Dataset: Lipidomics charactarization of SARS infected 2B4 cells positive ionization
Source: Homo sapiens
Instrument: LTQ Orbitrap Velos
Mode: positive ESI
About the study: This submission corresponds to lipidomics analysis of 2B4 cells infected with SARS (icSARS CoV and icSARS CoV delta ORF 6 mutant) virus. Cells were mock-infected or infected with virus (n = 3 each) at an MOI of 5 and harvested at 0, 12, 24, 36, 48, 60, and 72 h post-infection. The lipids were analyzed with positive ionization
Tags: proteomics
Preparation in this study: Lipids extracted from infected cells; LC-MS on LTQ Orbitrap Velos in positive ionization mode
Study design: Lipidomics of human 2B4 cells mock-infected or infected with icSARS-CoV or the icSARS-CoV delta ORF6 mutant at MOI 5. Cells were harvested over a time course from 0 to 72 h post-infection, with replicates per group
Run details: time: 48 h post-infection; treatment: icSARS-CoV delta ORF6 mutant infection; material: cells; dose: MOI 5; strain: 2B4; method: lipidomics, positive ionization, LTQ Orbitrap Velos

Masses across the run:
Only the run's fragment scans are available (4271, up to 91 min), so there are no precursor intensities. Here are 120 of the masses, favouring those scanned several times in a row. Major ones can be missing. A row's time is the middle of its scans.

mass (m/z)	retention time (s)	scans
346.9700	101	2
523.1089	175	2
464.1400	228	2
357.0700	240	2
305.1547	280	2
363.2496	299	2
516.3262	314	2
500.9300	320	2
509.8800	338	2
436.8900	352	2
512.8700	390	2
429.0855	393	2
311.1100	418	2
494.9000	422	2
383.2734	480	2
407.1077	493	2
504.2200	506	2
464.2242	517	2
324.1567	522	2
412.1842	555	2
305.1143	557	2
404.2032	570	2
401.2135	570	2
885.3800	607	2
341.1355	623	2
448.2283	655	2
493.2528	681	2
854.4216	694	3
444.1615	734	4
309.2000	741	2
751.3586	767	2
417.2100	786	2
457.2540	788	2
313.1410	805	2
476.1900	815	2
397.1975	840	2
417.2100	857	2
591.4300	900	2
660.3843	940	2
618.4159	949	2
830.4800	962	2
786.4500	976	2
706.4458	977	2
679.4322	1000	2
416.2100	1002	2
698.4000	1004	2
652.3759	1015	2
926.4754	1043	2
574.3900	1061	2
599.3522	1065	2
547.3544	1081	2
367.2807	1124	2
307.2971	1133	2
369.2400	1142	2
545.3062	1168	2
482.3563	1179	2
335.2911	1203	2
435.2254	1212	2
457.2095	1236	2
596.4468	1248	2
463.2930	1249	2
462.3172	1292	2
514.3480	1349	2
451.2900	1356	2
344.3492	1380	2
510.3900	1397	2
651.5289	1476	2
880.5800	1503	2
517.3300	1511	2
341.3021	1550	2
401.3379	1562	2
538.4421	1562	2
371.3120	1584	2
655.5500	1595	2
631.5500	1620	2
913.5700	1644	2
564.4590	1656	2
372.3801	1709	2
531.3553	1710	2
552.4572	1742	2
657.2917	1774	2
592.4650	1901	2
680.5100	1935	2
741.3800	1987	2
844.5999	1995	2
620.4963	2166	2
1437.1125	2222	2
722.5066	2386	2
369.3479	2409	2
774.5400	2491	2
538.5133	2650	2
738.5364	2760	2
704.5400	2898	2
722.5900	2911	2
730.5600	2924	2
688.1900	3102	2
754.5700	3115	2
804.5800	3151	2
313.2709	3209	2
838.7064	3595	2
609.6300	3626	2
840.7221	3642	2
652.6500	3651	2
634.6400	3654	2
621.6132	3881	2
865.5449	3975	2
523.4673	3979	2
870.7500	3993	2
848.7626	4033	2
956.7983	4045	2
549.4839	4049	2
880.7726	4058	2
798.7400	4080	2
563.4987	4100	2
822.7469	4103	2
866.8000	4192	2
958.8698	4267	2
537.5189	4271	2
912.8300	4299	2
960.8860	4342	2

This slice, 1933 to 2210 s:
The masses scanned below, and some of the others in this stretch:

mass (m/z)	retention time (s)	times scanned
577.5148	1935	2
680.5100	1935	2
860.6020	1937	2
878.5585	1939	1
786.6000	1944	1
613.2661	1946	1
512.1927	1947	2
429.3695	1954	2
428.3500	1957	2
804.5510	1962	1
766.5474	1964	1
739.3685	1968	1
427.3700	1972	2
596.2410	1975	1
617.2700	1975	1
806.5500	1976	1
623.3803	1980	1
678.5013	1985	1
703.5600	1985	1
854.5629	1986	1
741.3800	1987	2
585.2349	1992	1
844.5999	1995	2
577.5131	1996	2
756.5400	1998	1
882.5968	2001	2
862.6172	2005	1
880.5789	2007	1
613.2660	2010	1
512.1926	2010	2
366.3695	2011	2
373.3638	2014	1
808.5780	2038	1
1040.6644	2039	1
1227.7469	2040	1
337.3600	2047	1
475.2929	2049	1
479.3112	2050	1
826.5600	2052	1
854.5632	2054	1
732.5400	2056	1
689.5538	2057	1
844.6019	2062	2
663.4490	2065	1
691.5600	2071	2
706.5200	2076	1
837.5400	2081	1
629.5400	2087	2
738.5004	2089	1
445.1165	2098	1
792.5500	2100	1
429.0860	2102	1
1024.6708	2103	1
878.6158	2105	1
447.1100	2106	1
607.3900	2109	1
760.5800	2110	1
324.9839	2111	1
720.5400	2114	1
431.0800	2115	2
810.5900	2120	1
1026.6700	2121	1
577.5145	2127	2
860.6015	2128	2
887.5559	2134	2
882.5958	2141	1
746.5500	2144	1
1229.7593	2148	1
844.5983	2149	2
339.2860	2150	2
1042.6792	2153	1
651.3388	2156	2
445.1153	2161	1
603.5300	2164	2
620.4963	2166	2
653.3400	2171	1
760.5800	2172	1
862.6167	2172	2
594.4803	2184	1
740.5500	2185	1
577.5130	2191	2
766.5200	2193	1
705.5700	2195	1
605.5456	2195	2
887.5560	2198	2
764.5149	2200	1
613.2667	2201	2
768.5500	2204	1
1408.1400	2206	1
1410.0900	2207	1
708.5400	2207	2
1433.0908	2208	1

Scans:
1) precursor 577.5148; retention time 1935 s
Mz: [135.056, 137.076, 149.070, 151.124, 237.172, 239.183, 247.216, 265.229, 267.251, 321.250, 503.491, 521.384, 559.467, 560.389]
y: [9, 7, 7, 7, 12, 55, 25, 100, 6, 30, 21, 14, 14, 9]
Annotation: Ion formula C37H69O4+; adduct and structure open. A better scan would help confirm this.

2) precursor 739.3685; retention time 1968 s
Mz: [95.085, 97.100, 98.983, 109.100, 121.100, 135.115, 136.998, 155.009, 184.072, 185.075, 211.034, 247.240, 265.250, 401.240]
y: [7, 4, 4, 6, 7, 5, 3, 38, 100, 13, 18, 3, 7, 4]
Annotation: By mass alone: 121.100 C9H13+, 109.100 C8H13+, 95.085 C7H11+.

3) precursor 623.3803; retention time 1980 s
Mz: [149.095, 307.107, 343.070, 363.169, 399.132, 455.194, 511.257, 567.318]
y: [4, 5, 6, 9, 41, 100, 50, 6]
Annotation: Ranked ion formulas (unconfirmed): C38H56O5P+ 0.50.

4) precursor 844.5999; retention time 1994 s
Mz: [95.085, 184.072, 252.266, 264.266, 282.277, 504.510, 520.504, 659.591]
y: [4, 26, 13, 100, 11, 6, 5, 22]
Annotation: Likely the lipid PS 40:2 (C46H86NO10P, [M+H]+). A better scan would help confirm this. (p = 0.80).
Annotated peaks: m/z 184.072 C5H15NO4P+; m/z 252.266 C17H34N+; m/z 264.266 C18H34N+; m/z 282.277 C18H36NO+; m/z 504.510 C34H66NO+; m/z 520.504 C34H66NO2+; m/z 659.591 C43H79O4+

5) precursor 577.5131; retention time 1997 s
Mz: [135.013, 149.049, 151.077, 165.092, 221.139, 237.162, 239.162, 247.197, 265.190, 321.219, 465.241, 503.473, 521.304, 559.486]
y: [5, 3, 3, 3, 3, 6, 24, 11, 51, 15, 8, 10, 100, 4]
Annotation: Ion formula C37H69O4+; adduct and structure open. A better scan would help confirm this.

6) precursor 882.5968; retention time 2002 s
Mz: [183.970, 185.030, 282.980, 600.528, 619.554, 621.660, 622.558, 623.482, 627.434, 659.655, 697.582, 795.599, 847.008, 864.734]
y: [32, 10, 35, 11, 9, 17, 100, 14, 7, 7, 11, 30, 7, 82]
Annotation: Best ion formula, uncertain: C45H89NO13P+. Another ion of the same compound would help confirm this.

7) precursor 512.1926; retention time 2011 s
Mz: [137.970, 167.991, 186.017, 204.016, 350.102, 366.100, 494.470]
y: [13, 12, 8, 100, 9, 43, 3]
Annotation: Ion formula C20H34NO14+; adduct and structure open. A better scan would help confirm this. Some main peaks are unassigned, so the spectrum may be mixed.

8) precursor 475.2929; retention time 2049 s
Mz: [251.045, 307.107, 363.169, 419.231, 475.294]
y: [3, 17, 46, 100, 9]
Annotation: [M+H]+ of C28H43O4P; best candidate, uncertain: bis(2,4-ditert-butylphenyl) hydrogen phosphate, CC(C)(C)c1ccc(OP(=O)(O)Oc2ccc(C(C)(C)C)cc2C(C)(C)C)c(C(C)(C)C)c1. (p = 0.55).
Annotated peaks: m/z 307.107 C16H20O4P+; m/z 363.169 C20H28O4P+; m/z 419.231 C24H36O4P+ (loss of C4H8); m/z 475.294 C28H44O4P+ precursor
Candidates for C28H43O4P [M+H]+, with the chance of each: 0.55 bis(2,4-ditert-butylphenyl) hydrogen phosphate, CC(C)(C)c1ccc(OP(=O)(O)Oc2ccc(C(C)(C)C)cc2C(C)(C)C)c(C(C)(C)C)c1; 0.08 CC(C)(C)CC(C)(C)c1ccc(OP(=O)(O)Oc2ccc(C(C)(C)CC(C)(C)C)cc2)cc1; 0.03 bis(2,6-ditert-butylphenyl) hydrogen phosphate, CC(C)(C)c1cccc(C(C)(C)C)c1OP(=O)(O)Oc1c(C(C)(C)C)cccc1C(C)(C)C; 0.34 none of these

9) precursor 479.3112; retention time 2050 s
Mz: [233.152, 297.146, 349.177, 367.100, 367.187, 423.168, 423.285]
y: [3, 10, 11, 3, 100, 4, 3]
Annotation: Best ion formula, uncertain: C31H43O4+. (p = 0.50).
Annotated peaks: m/z 297.146 C19H21O3+; m/z 349.177 C23H25O3+; m/z 367.187 C23H27O4+

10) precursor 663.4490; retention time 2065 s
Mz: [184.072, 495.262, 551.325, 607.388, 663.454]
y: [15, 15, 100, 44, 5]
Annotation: [M+H]+ of C42H63O4P; probably Tris(2,4-di-tert-butylphenyl)phosphate, CC(C)(C)c1ccc(OP(=O)(Oc2ccc(C(C)(C)C)cc2C(C)(C)C)Oc2ccc(C(C)(C)C)cc2C(C)(C)C)c(C(C)(C)C)c1 or a near isomer. (p = 0.76).
Annotated peaks: m/z 495.262 C30H40O4P+; m/z 551.325 C34H48O4P+; m/z 607.388 C38H56O4P+ (loss of C4H8); m/z 663.454 C42H64O4P+ precursor
Candidates for C42H63O4P [M+H]+, with the chance of each: 0.38 Tris(2,4-di-tert-butylphenyl)phosphate, CC(C)(C)c1ccc(OP(=O)(Oc2ccc(C(C)(C)C)cc2C(C)(C)C)Oc2ccc(C(C)(C)C)cc2C(C)(C)C)c(C(C)(C)C)c1; 0.62 none of these

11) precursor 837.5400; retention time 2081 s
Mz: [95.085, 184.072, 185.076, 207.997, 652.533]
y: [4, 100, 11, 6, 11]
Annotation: Tentatively the lipid PS 40:6 (C46H78NO10P, [M+H]+). What was isolated is the M+1 isotope of that ion. (p = 0.68)

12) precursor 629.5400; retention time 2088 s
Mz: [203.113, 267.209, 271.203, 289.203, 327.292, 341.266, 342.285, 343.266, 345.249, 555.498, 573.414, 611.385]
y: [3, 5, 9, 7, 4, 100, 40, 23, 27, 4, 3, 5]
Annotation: Ranked ion formulas (unconfirmed): C36H73N2O6+ 0.15.

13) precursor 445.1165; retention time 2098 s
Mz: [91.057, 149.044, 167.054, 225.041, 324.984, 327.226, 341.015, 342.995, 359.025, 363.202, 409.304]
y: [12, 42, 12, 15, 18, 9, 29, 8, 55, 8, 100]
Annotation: Reads as siloxane background ion. (p = 0.95)

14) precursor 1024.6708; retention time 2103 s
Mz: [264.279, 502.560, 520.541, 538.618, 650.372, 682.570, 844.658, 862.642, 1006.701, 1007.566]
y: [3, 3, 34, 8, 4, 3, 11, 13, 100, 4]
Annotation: Best ion formula, uncertain: C52H98NO18+. A better scan would help confirm this. Some main peaks are unassigned, so the spectrum may be mixed.

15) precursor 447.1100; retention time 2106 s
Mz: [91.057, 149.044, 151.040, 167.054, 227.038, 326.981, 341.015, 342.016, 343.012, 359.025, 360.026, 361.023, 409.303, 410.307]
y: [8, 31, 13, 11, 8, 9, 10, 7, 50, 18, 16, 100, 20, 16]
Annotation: By mass alone: 149.044 C5H9O5+.

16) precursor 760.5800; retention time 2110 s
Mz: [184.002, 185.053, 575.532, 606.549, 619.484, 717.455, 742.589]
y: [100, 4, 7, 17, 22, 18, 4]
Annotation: Ion formula C42H83NO8P+; adduct and structure open.

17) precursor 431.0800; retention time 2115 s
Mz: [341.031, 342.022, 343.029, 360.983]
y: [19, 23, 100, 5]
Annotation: Ranked ion formulas (unconfirmed): C19H19N4O4S2+ 0.10.

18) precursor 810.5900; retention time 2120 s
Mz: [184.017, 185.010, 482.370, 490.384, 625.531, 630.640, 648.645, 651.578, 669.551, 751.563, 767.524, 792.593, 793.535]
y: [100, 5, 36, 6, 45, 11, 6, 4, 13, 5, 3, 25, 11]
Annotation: Best ion formula, uncertain: C46H85NO8P+. A better scan would help confirm this.

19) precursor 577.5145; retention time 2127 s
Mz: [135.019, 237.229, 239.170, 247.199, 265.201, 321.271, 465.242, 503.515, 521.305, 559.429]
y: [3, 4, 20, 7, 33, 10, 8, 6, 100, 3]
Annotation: Ion formula C37H69O4+; adduct and structure open. A better scan would help confirm this. Some main peaks are unassigned, so the spectrum may be mixed.

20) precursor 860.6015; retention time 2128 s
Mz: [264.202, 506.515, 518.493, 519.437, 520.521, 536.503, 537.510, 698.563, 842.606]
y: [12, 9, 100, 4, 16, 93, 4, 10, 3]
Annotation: Ion formula C46H86NO13+; adduct and structure open. A better scan would help confirm this.

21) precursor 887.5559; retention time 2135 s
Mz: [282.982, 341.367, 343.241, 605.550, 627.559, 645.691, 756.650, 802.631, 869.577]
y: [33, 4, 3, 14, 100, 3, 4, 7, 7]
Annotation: Likely formula C45H85O13P ([M+Na]+, ion C45H85NaO13P+). (p = 0.93) Class: Glycerophospholipids. A better scan would help confirm this.

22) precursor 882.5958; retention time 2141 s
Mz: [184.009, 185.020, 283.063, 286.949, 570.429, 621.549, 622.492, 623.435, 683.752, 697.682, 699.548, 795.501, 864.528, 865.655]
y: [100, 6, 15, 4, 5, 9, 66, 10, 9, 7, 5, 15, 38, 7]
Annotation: Best ion formula, uncertain: C52H85NO8P+. A better scan would help confirm this.

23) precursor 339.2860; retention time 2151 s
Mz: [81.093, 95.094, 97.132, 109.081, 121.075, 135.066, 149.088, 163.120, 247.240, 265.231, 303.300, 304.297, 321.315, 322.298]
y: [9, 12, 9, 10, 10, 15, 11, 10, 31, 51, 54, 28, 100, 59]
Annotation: Ion formula C21H39O3+; adduct and structure open. A better scan would help confirm this. Some main peaks are unassigned, so the spectrum may be mixed.

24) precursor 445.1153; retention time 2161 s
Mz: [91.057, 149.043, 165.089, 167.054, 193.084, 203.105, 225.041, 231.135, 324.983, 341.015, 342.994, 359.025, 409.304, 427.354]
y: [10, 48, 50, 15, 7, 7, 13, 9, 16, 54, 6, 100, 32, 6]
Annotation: Reads as siloxane background ion. (p = 0.95)

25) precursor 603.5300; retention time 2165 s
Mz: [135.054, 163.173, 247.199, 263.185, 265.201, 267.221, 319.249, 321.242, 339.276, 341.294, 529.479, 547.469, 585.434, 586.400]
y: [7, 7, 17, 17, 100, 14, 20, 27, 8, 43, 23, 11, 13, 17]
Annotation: Ion formula C39H71O4+; adduct and structure open. A better scan would help confirm this.

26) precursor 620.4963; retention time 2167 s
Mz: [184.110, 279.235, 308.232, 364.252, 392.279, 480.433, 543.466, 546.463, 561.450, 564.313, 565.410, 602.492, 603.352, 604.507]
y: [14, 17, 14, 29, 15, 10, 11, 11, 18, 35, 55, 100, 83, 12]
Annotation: Ion formula C34H71NO6P+; adduct and structure open. A better scan would help confirm this.

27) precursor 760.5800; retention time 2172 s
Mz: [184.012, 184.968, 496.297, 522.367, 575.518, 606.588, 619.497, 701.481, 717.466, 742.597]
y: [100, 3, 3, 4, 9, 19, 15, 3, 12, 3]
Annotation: Best ion formula, uncertain: C42H83NO8P+. A better scan would help confirm this. (p = 0.62)

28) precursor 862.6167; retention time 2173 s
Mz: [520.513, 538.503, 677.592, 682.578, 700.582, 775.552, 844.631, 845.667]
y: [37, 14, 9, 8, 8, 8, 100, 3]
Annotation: Best ion formula, uncertain: C46H88NO13+. A better scan would help confirm this. Some main peaks are unassigned, so the spectrum may be mixed.

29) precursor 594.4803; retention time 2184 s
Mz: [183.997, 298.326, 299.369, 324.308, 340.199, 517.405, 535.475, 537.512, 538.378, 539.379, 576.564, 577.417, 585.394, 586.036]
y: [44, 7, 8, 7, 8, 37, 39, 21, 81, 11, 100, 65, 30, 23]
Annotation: Ion formula C32H69NO6P+; adduct and structure open. A better scan would help confirm this.

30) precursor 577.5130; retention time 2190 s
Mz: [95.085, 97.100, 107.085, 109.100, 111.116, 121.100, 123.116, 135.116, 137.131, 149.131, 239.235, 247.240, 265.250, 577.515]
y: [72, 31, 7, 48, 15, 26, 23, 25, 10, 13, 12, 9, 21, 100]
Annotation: Likely formula C37H70O5 ([M+H-H2O]+, ion C37H69O4+). (p = 0.95).
Annotated peaks: m/z 95.085 C7H11+; m/z 97.100 C7H13+; m/z 107.085 C8H11+; m/z 109.100 C8H13+; m/z 111.116 C8H15+; m/z 121.100 C9H13+; m/z 123.116 C9H15+; m/z 135.116 C10H15+; m/z 137.131 C10H17+; m/z 149.131 C11H17+; m/z 239.235 C16H31O+; m/z 247.240 C18H31+; m/z 265.250 C18H33O+; m/z 577.515 C37H69O4+ precursor

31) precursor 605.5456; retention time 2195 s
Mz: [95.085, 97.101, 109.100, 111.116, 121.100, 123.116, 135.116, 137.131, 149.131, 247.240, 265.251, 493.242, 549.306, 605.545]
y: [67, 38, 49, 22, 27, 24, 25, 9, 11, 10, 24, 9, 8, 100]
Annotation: Ion formula C39H73O4+; adduct and structure open. (p = 0.96).
Annotated peaks: m/z 95.085 C7H11+; m/z 97.101 C7H13+; m/z 109.100 C8H13+; m/z 111.116 C8H15+; m/z 121.100 C9H13+; m/z 123.116 C9H15+; m/z 135.116 C10H15+; m/z 137.131 C10H17+; m/z 149.131 C11H17+; m/z 247.240 C18H31+; m/z 265.251 C18H33O+; m/z 605.545 C39H73O4+ precursor

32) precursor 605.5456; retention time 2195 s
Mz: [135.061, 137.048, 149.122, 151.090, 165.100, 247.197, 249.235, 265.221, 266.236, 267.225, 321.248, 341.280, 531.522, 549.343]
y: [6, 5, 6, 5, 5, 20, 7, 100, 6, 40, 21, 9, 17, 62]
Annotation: Ion formula C39H73O4+; adduct and structure open. A better scan would help confirm this.

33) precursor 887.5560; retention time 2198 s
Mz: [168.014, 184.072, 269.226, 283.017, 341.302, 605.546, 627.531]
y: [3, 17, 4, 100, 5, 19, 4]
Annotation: Likely formula C45H85O13P ([M+Na]+, ion C45H85NaO13P+). (p = 0.98).
Annotated peaks: m/z 283.017 C6H13NaO9P+; m/z 341.302 C21H41O3+; m/z 605.546 C39H73O4+; m/z 627.531 C41H71O4+

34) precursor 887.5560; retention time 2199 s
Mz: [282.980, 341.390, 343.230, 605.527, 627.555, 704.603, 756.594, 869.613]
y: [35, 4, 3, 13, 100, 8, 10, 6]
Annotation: Likely formula C45H85O13P ([M+Na]+, ion C45H85NaO13P+). A better scan would help confirm this. (p = 0.93).
Annotated peaks: m/z 282.980 C5H9NaO10P+

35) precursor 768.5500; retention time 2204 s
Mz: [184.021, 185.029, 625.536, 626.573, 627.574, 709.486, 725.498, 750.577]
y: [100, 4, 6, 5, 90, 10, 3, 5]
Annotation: Best ion formula, uncertain: C43H79NO8P+. A better scan would help confirm this.

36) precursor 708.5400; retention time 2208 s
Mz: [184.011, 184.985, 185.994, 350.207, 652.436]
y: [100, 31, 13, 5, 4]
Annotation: Ranked ion formulas (unconfirmed): C38H80NO6P2+ 0.28.

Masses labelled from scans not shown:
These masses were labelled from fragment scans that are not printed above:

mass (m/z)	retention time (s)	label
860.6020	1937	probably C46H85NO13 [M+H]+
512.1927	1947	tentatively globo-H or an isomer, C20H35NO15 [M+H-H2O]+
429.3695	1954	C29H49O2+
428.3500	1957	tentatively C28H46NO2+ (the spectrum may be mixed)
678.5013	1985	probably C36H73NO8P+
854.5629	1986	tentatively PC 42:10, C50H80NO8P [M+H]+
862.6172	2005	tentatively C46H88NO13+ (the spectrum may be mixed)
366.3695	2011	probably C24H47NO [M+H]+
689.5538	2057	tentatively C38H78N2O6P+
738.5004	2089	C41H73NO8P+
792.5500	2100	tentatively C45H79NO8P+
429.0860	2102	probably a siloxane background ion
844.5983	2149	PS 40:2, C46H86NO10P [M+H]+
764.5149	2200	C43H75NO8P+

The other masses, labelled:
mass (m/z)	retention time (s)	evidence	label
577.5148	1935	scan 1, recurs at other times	probably C37H69O4+ (perhaps background, or a peak's tail)
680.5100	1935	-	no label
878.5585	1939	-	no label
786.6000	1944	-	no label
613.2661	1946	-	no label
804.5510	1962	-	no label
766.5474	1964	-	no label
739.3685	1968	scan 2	no label
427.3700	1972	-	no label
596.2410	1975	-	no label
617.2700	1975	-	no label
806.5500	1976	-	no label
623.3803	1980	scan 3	no label
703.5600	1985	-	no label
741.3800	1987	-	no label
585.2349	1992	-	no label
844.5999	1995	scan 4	likely PS 40:2, C46H86NO10P [M+H]+
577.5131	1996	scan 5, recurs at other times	probably C37H69O4+ (perhaps background, or a peak's tail)
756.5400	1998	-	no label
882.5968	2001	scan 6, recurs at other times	tentatively C45H89NO13P+ (perhaps background, or a peak's tail)
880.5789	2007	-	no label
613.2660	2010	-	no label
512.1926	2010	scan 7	probably C20H34NO14+ (the spectrum may be mixed)
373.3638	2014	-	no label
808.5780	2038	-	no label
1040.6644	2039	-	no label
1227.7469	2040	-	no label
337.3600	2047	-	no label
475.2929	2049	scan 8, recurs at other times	tentatively bis(2,4-ditert-butylphenyl) hydrogen phosphate, C28H43O4P [M+H]+, usually a lab contaminant (perhaps background, or a peak's tail)
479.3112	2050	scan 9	tentatively C31H43O4+
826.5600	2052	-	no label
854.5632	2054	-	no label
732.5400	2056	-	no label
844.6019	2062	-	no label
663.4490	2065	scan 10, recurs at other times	likely Tris(2,4-di-tert-butylphenyl)phosphate or an isomer, C42H63O4P [M+H]+, usually a lab contaminant (perhaps background, or a peak's tail)
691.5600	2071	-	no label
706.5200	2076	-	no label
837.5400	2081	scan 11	perhaps an isotope peak of C46H79NO10P+
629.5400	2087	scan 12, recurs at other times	no label (perhaps background, or a peak's tail)
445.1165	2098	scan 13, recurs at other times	probably a siloxane background ion (perhaps background, or a peak's tail)
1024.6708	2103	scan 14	tentatively C52H98NO18+ (the spectrum may be mixed)
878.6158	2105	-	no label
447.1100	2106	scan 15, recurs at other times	no label (perhaps background, or a peak's tail)
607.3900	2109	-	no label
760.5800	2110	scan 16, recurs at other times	probably C42H83NO8P+ (perhaps background, or a peak's tail)
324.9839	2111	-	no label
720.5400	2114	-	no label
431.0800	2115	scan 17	no label
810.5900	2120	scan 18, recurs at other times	tentatively C46H85NO8P+ (perhaps background, or a peak's tail)
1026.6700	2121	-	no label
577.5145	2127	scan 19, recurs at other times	probably C37H69O4+ (the spectrum may be mixed) (perhaps background, or a peak's tail)
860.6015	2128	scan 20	probably C46H86NO13+
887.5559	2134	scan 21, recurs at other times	probably C45H85O13P [M+Na]+ (perhaps background, or a peak's tail)
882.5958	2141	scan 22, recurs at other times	tentatively C52H85NO8P+ (perhaps background, or a peak's tail)
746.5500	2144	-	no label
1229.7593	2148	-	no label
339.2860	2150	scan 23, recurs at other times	probably C21H39O3+ (the spectrum may be mixed) (perhaps background, or a peak's tail)
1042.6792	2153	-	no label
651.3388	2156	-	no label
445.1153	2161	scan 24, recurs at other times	probably a siloxane background ion (perhaps background, or a peak's tail)
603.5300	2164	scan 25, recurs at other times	probably C39H71O4+ (perhaps background, or a peak's tail)
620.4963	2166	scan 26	probably C34H71NO6P+
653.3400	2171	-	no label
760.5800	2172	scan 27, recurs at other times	tentatively C42H83NO8P+ (perhaps background, or a peak's tail)
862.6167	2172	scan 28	tentatively C46H88NO13+ (the spectrum may be mixed)
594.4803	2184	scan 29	probably C32H69NO6P+
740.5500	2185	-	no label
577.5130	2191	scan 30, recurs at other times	probably C37H70O5 [M+H-H2O]+ (perhaps background, or a peak's tail)
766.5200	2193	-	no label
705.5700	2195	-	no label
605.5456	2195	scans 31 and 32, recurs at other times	C39H73O4+ (perhaps background, or a peak's tail)
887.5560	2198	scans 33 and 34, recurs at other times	probably C45H85O13P [M+Na]+ (perhaps background, or a peak's tail)
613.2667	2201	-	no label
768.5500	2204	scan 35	tentatively C43H79NO8P+
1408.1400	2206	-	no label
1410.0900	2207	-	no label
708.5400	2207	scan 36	no label
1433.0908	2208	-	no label